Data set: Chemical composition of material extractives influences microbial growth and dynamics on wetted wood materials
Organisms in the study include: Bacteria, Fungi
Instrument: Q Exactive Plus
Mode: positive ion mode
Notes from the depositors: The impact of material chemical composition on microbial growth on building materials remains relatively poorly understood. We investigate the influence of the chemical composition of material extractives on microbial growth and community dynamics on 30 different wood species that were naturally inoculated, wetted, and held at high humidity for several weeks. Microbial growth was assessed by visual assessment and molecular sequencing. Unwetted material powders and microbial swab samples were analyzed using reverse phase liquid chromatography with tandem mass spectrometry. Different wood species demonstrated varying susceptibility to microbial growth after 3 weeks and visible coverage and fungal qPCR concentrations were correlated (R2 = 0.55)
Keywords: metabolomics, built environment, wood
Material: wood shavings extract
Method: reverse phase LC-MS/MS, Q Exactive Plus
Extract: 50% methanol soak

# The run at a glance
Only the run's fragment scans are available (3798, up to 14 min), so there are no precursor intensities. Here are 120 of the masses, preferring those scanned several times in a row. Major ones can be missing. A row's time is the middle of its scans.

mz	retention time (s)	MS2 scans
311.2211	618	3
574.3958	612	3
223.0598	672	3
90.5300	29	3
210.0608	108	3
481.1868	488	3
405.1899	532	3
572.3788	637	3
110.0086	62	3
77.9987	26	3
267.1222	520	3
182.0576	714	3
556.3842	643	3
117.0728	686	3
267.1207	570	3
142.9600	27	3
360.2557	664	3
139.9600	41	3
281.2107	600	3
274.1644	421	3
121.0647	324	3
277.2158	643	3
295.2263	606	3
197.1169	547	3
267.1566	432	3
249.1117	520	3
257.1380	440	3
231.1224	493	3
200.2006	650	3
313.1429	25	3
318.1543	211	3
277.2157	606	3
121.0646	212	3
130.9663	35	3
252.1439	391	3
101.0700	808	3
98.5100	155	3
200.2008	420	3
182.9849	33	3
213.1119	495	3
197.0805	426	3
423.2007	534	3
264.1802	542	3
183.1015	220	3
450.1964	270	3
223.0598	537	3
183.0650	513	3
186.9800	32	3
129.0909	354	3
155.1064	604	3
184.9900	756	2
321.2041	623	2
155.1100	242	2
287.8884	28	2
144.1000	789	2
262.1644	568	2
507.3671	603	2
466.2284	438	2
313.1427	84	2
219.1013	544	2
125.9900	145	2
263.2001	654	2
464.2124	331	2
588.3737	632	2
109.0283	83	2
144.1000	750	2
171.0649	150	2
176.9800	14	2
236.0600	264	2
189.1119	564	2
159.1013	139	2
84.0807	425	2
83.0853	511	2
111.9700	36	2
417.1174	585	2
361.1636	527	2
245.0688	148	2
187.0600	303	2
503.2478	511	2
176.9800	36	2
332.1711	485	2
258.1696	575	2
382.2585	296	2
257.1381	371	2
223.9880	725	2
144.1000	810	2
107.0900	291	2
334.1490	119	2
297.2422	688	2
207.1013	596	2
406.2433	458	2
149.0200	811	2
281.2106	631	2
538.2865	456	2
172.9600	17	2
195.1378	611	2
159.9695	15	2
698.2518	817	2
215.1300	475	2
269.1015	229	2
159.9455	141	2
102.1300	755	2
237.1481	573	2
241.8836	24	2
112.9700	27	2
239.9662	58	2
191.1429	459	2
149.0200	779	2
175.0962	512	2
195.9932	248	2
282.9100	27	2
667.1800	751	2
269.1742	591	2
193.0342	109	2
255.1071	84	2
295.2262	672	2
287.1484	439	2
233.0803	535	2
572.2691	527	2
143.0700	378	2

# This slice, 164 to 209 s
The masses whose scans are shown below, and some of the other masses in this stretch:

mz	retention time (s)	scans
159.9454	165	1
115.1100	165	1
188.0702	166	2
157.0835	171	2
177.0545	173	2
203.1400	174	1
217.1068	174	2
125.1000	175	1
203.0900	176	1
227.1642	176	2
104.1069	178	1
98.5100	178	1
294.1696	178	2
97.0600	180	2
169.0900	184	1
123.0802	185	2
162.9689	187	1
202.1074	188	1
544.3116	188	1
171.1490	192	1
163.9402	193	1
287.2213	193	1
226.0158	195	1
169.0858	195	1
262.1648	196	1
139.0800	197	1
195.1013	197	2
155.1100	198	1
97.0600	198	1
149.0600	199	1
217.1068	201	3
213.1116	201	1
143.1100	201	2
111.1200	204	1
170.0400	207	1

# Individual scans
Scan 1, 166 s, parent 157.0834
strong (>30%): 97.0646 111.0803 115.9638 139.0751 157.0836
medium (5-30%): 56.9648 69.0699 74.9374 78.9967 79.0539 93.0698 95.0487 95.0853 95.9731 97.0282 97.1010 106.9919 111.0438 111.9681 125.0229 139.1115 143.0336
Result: The ion is C6H14NaO3+. Another ion of the same compound would help confirm this.

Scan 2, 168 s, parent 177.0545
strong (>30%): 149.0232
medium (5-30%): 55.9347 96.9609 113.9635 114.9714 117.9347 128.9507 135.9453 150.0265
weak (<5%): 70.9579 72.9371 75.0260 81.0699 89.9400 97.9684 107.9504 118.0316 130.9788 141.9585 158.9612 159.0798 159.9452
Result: [M+H-H2O]+ of C10H10O4; best candidate, uncertain: Monoethyl phthalate, CCOC(=O)c1ccccc1C(=O)O.
Peak formulas, by exact mass:
  149.0232 = C8H5O3+ loss of C2H4
Chance of each structure for C10H10O4 [M+H-H2O]+:
  Monoethyl phthalate, CCOC(=O)c1ccccc1C(=O)O, p=52%
  other, p=48%

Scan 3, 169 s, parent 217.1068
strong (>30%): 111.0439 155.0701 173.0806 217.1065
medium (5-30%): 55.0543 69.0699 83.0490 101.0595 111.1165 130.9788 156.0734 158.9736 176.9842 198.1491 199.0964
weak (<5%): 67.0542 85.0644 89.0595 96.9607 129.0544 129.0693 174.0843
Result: Tentatively Lactone G (AA-DEG), O=C1CCCCC(=O)OCCOCCO1 or a related isomer (C10H16O5, [M+H]+).
Peak formulas, by exact mass:
  55.0543 = C4H7+
  69.0699 = C5H9+
  83.0490 = C5H7O+
  85.0644 = C5H9O+
  89.0595 = C4H9O2+
  101.0595 = C5H9O2+
  111.0439 = C6H7O2+
  111.1165 = C8H15+
  129.0544 = C6H9O3+ loss of C4H8O2
  155.0701 = C8H11O3+ loss of C2H6O2
  173.0806 = C8H13O4+ loss of C2H4O
  199.0964 = C10H15O4+ loss of H2O
  217.1065 = C10H17O5+ (precursor)
Chance of each structure for C10H16O5 [M+H]+:
  Lactone G (AA-DEG), O=C1CCCCC(=O)OCCOCCO1, p=30%
  other, p=70%

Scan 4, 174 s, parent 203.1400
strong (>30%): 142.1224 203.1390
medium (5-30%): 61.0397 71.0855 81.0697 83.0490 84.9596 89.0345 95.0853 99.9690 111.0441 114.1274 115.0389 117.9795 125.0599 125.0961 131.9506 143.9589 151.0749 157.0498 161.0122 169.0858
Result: Fragments with one fitting formula: 142.1224 C8H16NO+, 125.0961 C8H13O+, 115.0389 C5H7O3+, 114.1274 C7H16N+, 95.0853 C7H11+, 83.0490 C5H7O+, 81.0697 C6H9+, 71.0855 C5H11+.

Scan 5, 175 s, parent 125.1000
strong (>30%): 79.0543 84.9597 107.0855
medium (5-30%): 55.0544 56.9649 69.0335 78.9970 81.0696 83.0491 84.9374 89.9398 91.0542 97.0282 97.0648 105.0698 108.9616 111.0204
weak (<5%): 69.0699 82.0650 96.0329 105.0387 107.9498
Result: Not annotated.

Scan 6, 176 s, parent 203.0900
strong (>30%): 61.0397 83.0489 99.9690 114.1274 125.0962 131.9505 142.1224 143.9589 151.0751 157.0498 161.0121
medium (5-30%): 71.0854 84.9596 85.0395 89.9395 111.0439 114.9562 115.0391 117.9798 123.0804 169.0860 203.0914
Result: Fragments with one fitting formula: 125.0962 C8H13O+, 123.0804 C8H11O+, 115.0391 C5H7O3+, 111.0439 C6H7O2+, 85.0395 C3H5N2O+, 83.0489 C5H7O+, 71.0854 C5H11+.

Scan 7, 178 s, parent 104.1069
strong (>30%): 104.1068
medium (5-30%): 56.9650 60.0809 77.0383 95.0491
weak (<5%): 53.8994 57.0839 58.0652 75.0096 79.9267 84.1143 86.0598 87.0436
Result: Ion formula probably C5H14NO+.

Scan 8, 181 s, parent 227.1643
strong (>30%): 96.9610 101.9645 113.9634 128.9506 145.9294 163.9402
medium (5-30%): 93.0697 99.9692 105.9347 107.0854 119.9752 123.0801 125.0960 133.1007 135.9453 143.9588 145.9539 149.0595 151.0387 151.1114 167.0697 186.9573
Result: Likely inorganic or metal-containing ion.

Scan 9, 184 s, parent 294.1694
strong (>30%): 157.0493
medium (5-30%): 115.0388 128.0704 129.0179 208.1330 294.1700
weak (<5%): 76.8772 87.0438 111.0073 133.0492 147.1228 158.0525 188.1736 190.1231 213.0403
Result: Precursor ion composition C16H24NO4+; no structure assigned.
Peak formulas, by exact mass:
  115.0388 = C5H7O3+
  128.0704 = C6H10NO2+
  129.0179 = C5H5O4+
  157.0493 = C7H9O4+
  208.1330 = C12H18NO2+ loss of C4H6O2
  294.1700 = C16H24NO4+ (precursor)

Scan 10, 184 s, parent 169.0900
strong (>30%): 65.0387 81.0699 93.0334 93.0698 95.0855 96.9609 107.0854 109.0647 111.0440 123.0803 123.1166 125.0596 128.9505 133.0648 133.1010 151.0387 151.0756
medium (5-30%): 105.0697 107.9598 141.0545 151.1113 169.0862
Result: Fragments with one fitting formula: 123.1166 C9H15+, 107.0854 C8H11+, 95.0855 C7H11+, 93.0698 C7H9+.

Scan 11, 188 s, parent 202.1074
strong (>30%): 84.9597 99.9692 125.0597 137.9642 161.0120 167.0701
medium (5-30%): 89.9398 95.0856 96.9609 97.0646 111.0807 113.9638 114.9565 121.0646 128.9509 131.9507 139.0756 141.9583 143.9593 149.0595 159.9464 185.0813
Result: The ion is C9H16NO4+. Much of the strong signal is not assigned to this ion.

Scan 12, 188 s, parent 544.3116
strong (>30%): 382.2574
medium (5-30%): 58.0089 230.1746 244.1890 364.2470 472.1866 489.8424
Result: Ion formula probably C27H46NO10+.
Peak formulas, by exact mass:
  230.1746 = C12H24NO3+
  364.2470 = C21H34NO4+
  382.2574 = C21H36NO5+

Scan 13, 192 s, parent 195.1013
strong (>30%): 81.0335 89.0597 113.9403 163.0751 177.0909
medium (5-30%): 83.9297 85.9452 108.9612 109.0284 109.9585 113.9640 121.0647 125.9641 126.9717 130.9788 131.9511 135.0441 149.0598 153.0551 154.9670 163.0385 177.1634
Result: Likely formula C11H14O3 ([M+H]+, ion C11H15O3+).
Peak formulas, by exact mass:
  81.0335 = C5H5O+
  109.0284 = C6H5O2+ loss of C5H10O
  121.0647 = C8H9O+ loss of C3H6O2
  135.0441 = C8H7O2+ loss of C3H8O
  149.0598 = C9H9O2+ loss of C2H6O
  153.0551 = C8H9O3+ loss of C3H6
  163.0751 = C10H11O2+ loss of CH4O
  177.0909 = C11H13O2+ loss of H2O

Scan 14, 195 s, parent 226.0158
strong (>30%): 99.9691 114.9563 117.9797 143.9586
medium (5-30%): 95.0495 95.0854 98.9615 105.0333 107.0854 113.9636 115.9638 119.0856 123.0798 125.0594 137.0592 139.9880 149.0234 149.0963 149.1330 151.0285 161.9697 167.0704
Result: Likely inorganic or metal-containing ion.

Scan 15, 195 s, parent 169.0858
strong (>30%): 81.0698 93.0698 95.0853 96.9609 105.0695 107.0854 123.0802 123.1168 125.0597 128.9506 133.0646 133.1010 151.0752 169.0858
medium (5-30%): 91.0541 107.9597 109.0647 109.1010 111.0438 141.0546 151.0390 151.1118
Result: Likely formula C9H12O3 ([M+H]+, ion C9H13O3+).
Peak formulas, by exact mass:
  81.0698 = C6H9+ loss of C3H4O3
  91.0541 = C7H7+ loss of C2H6O3
  93.0698 = C7H9+ loss of C2H4O3
  95.0853 = C7H11+ loss of C2H2O3
  105.0695 = C8H9+ loss of CH2O2 + H2O
  107.0854 = C8H11+ loss of CH2O3
  109.0647 = C7H9O+ loss of C2H4O2
  111.0438 = C6H7O2+ loss of C3H6O
  123.0802 = C8H11O+ loss of CH2O2
  125.0597 = C7H9O2+ loss of C2H4O
  133.0646 = C9H9O+ loss of 2 H2O
  141.0546 = C7H9O3+ loss of C2H4
  151.0752 = C9H11O2+ loss of H2O
  169.0858 = C9H13O3+ (precursor)

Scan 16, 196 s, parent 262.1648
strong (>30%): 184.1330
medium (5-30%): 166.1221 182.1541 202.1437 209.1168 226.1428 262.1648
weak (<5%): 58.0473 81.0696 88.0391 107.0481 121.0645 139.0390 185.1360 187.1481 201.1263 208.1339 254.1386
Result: Likely formula C12H23NO5 ([M+H]+, ion C12H24NO5+).
Peak formulas, by exact mass:
  166.1221 = C10H16NO+
  182.1541 = C11H20NO+ loss of CH4O4
  184.1330 = C10H18NO2+ loss of C2H6O3
  202.1437 = C10H20NO3+ loss of C2H4O2
  208.1339 = C12H18NO2+ loss of 3 H2O
  209.1168 = C12H17O3+ loss of 2 H2O + NH3
  226.1428 = C12H20NO3+ loss of 2 H2O
  262.1648 = C12H24NO5+ (precursor)

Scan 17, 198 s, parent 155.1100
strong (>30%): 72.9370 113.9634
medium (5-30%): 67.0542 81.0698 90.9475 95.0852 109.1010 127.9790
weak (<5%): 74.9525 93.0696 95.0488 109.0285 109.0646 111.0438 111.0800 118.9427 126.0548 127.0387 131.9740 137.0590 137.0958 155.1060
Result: Unknown.

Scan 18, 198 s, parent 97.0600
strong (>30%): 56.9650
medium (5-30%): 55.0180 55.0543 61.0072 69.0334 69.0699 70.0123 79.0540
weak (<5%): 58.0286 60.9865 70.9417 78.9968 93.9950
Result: No annotation.

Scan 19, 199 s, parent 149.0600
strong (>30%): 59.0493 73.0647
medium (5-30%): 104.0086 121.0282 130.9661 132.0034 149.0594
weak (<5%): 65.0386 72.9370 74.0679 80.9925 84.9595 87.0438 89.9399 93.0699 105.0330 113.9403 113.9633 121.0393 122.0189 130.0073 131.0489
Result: The ion is C9H9O2+.

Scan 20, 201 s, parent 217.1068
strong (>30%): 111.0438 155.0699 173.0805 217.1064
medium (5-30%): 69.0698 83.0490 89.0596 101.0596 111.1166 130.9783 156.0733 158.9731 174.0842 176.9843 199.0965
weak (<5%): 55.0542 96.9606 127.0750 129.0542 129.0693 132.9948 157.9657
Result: The ion is C10H17O5+.
Peak formulas, by exact mass:
  55.0542 = C4H7+
  69.0698 = C5H9+
  83.0490 = C5H7O+
  89.0596 = C4H9O2+
  101.0596 = C5H9O2+
  111.0438 = C6H7O2+
  111.1166 = C8H15+
  129.0542 = C6H9O3+ loss of C4H8O2
  155.0699 = C8H11O3+ loss of C2H6O2
  173.0805 = C8H13O4+ loss of C2H4O
  199.0965 = C10H15O4+ loss of H2O
  217.1064 = C10H17O5+ (precursor)

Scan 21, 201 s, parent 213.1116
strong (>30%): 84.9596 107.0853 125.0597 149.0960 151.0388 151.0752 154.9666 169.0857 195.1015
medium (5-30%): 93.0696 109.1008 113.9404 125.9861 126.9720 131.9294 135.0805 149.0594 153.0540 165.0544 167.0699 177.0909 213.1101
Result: Likely formula C11H16O4 ([M+H]+, ion C11H17O4+).
Peak formulas, by exact mass:
  93.0696 = C7H9+
  107.0853 = C8H11+
  109.1008 = C8H13+
  125.0597 = C7H9O2+ loss of C4H8O2
  135.0805 = C9H11O+ loss of C2H6O3
  149.0594 = C9H9O2+
  149.0960 = C10H13O+ loss of CH2O2 + H2O
  151.0388 = C8H7O3+
  151.0752 = C9H11O2+ loss of C2H6O2
  153.0540 = C8H9O3+ loss of C3H8O
  165.0544 = C9H9O3+
  167.0699 = C9H11O3+ loss of C2H6O
  169.0857 = C9H13O3+ loss of C2H4O
  177.0909 = C11H13O2+ loss of 2 H2O
  195.1015 = C11H15O3+ loss of H2O
  213.1101 = C11H17O4+ (precursor)

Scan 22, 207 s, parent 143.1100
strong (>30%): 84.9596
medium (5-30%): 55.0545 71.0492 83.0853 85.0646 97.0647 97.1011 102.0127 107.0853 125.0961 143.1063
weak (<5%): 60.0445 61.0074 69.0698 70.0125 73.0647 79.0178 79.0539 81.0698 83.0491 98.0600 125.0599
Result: Unassigned.

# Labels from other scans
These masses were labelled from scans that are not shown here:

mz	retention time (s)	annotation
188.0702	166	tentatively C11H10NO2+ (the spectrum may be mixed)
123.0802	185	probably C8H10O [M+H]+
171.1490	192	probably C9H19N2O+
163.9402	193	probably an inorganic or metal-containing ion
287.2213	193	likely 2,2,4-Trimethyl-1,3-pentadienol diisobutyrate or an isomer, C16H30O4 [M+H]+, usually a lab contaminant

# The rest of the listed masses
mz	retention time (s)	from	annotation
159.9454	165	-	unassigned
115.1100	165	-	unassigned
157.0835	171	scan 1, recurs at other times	probably C6H14NaO3+ (perhaps background, or a peak's tail)
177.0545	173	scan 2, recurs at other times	tentatively Monoethyl phthalate, C10H10O4 [M+H-H2O]+, usually a lab contaminant (perhaps background, or a peak's tail)
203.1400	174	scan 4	unassigned
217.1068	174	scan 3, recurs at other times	tentatively Lactone G (AA-DEG) or an isomer, C10H16O5 [M+H]+, usually a lab contaminant (perhaps background, or a peak's tail)
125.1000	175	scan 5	unassigned
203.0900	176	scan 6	unassigned
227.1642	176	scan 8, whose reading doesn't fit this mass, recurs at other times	unassigned (perhaps background, or a peak's tail)
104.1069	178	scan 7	tentatively C5H14NO+
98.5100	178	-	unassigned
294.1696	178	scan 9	C16H24NO4+
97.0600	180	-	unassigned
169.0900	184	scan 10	unassigned
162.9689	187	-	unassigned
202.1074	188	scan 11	probably C9H16NO4+ (the spectrum may be mixed)
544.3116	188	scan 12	tentatively C27H46NO10+
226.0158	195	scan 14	probably an inorganic or metal-containing ion
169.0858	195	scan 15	probably C9H12O3 [M+H]+
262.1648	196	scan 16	probably C12H23NO5 [M+H]+
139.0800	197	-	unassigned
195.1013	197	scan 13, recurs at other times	probably C11H14O3 [M+H]+ (perhaps background, or a peak's tail)
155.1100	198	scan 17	unassigned
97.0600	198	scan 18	unassigned
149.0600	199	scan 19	probably C9H9O2+
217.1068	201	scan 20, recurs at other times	C10H17O5+ (perhaps background, or a peak's tail)
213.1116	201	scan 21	probably C11H16O4 [M+H]+
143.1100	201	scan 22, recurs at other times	unassigned (perhaps background, or a peak's tail)
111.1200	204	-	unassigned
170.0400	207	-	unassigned